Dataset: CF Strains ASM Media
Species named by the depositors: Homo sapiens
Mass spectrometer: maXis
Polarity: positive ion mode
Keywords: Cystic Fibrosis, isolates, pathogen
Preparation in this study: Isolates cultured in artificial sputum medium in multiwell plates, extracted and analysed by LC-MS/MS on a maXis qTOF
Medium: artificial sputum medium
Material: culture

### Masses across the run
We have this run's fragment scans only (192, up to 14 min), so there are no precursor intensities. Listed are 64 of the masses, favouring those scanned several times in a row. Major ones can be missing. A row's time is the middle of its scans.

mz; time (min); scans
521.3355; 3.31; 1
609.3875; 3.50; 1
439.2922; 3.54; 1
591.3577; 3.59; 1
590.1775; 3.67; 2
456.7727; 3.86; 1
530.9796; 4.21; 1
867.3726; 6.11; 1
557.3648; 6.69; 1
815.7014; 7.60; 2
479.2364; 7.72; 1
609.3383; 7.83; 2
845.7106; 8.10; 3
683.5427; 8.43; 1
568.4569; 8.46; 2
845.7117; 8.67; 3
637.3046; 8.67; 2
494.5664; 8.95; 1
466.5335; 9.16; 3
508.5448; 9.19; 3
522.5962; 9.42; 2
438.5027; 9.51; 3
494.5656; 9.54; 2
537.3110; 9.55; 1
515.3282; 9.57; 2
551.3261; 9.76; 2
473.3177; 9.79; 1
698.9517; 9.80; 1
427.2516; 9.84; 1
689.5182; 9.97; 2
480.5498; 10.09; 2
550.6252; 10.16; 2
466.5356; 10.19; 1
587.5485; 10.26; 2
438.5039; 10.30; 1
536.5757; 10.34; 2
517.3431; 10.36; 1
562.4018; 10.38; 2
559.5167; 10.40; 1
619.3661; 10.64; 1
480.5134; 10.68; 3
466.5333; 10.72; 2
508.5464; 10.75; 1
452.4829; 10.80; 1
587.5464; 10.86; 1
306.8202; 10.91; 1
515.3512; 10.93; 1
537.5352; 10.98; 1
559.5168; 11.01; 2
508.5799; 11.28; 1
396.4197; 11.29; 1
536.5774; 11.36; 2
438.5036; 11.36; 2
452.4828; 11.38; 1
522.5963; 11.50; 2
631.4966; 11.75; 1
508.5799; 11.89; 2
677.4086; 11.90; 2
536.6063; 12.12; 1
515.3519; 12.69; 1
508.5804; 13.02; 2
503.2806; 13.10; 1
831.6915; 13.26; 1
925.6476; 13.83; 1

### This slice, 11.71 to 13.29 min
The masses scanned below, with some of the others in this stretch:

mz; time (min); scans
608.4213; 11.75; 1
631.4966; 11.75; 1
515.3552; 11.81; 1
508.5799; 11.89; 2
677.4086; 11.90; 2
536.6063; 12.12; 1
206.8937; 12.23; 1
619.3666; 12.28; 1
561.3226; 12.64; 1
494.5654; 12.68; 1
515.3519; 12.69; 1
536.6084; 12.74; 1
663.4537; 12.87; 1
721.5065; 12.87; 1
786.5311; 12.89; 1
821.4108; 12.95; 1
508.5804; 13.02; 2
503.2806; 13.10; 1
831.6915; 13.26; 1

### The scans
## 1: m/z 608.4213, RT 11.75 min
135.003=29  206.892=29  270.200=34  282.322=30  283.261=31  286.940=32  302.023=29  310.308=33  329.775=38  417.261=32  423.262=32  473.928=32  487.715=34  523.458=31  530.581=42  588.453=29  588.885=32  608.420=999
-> Ion formula probably C36H60NNaO3P+. This ion alone may not settle the call.

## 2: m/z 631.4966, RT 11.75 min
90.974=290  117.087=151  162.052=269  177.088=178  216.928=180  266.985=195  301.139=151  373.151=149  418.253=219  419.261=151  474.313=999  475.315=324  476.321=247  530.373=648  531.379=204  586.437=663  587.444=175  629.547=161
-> Ion formula probably C37H68NaO6+. A better scan would help confirm this. Some main peaks are unassigned, so the spectrum may be mixed.

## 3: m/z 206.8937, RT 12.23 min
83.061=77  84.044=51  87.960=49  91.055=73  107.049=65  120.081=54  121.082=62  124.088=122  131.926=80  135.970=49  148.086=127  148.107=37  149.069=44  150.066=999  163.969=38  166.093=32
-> No confident match or formula.

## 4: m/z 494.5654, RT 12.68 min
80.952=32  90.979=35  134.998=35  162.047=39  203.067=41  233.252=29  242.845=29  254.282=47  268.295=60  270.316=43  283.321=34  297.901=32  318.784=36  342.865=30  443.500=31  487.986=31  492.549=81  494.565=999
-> Ion formula probably C34H72N+.

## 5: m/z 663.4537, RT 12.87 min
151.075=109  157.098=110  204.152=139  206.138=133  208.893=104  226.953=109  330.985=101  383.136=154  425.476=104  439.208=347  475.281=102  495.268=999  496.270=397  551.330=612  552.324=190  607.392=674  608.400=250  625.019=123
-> [M+H]+ of C42H63O4P; best candidate, uncertain: Tris(2,4-di-tert-butylphenyl)phosphate, CC(C)(C)c1ccc(OP(=O)(Oc2ccc(C(C)(C)C)cc2C(C)(C)C)Oc2ccc(C(C)(C)C)cc2C(C)(C)C)c(C(C)(C)C)c1. Likely class: Organic phosphoric acids and derivatives.
Structure candidates for C42H63O4P [M+H]+, most likely first: Tris(2,4-di-tert-butylphenyl)phosphate, CC(C)(C)c1ccc(OP(=O)(Oc2ccc(C(C)(C)C)cc2C(C)(C)C)Oc2ccc(C(C)(C)C)cc2C(C)(C)C)c(C(C)(C)C)c1 (0.54) | tris(2,6-ditert-butylphenyl) phosphate, CC(C)(C)c1cccc(C(C)(C)C)c1OP(=O)(Oc1c(C(C)(C)C)cccc1C(C)(C)C)Oc1c(C(C)(C)C)cccc1C(C)(C)C (0.08) | tris(2,5-ditert-butylphenyl) phosphate, CC(C)(C)c1ccc(C(C)(C)C)c(OP(=O)(Oc2cc(C(C)(C)C)ccc2C(C)(C)C)Oc2cc(C(C)(C)C)ccc2C(C)(C)C)c1 (0.04) | something else (0.34)
Annotated peaks: m/z 495.268 C30H40O4P+ | m/z 551.330 C34H48O4P+ | m/z 607.392 C38H56O4P+

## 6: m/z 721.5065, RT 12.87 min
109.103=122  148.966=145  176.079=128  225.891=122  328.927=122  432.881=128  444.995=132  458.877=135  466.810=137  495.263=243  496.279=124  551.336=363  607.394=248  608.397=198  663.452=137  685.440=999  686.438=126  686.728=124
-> Ion formula probably C44H70N2O4P+. This ion alone may not settle the call. Some main peaks are unassigned, so the spectrum may be mixed.

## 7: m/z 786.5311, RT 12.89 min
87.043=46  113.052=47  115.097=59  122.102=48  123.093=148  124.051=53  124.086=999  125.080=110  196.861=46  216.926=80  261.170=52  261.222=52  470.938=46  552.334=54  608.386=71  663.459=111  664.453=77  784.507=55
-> Ion formula probably C42H77NO10P+. Some main peaks are unassigned, so the spectrum may be mixed.

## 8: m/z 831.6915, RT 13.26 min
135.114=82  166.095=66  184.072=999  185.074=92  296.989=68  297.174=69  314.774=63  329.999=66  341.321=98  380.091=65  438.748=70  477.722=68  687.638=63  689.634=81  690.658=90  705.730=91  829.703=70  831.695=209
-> A weak lead: SM 42:1;O3, C47H95N2O7P, [M+H]+.
Annotated peaks: m/z 135.114 C5H15N2O2+ | m/z 184.072 C5H15NO4P+ | m/z 341.321 C25H41+ | m/z 690.658 C41H89NO4P+ | m/z 831.695 C47H96N2O7P+ precursor

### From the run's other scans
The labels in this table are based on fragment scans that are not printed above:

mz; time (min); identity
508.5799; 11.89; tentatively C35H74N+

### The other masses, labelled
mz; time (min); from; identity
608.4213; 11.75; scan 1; tentatively C36H60NNaO3P+
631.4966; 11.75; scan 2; tentatively C37H68NaO6+ (the spectrum may be mixed)
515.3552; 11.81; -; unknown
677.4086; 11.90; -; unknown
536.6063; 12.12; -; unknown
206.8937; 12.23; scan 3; unknown
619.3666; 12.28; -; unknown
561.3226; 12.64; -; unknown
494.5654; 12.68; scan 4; tentatively C34H72N+
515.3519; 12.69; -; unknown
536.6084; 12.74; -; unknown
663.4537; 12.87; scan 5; tentatively Tris(2,4-di-tert-butylphenyl)phosphate, C42H63O4P [M+H]+, usually a lab contaminant
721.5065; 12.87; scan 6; tentatively C44H70N2O4P+ (the spectrum may be mixed)
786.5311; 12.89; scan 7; tentatively C42H77NO10P+ (the spectrum may be mixed)
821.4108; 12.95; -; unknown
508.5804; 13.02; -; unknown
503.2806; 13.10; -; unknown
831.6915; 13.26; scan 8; tentatively SM 42:1;O3, C47H95N2O7P [M+H]+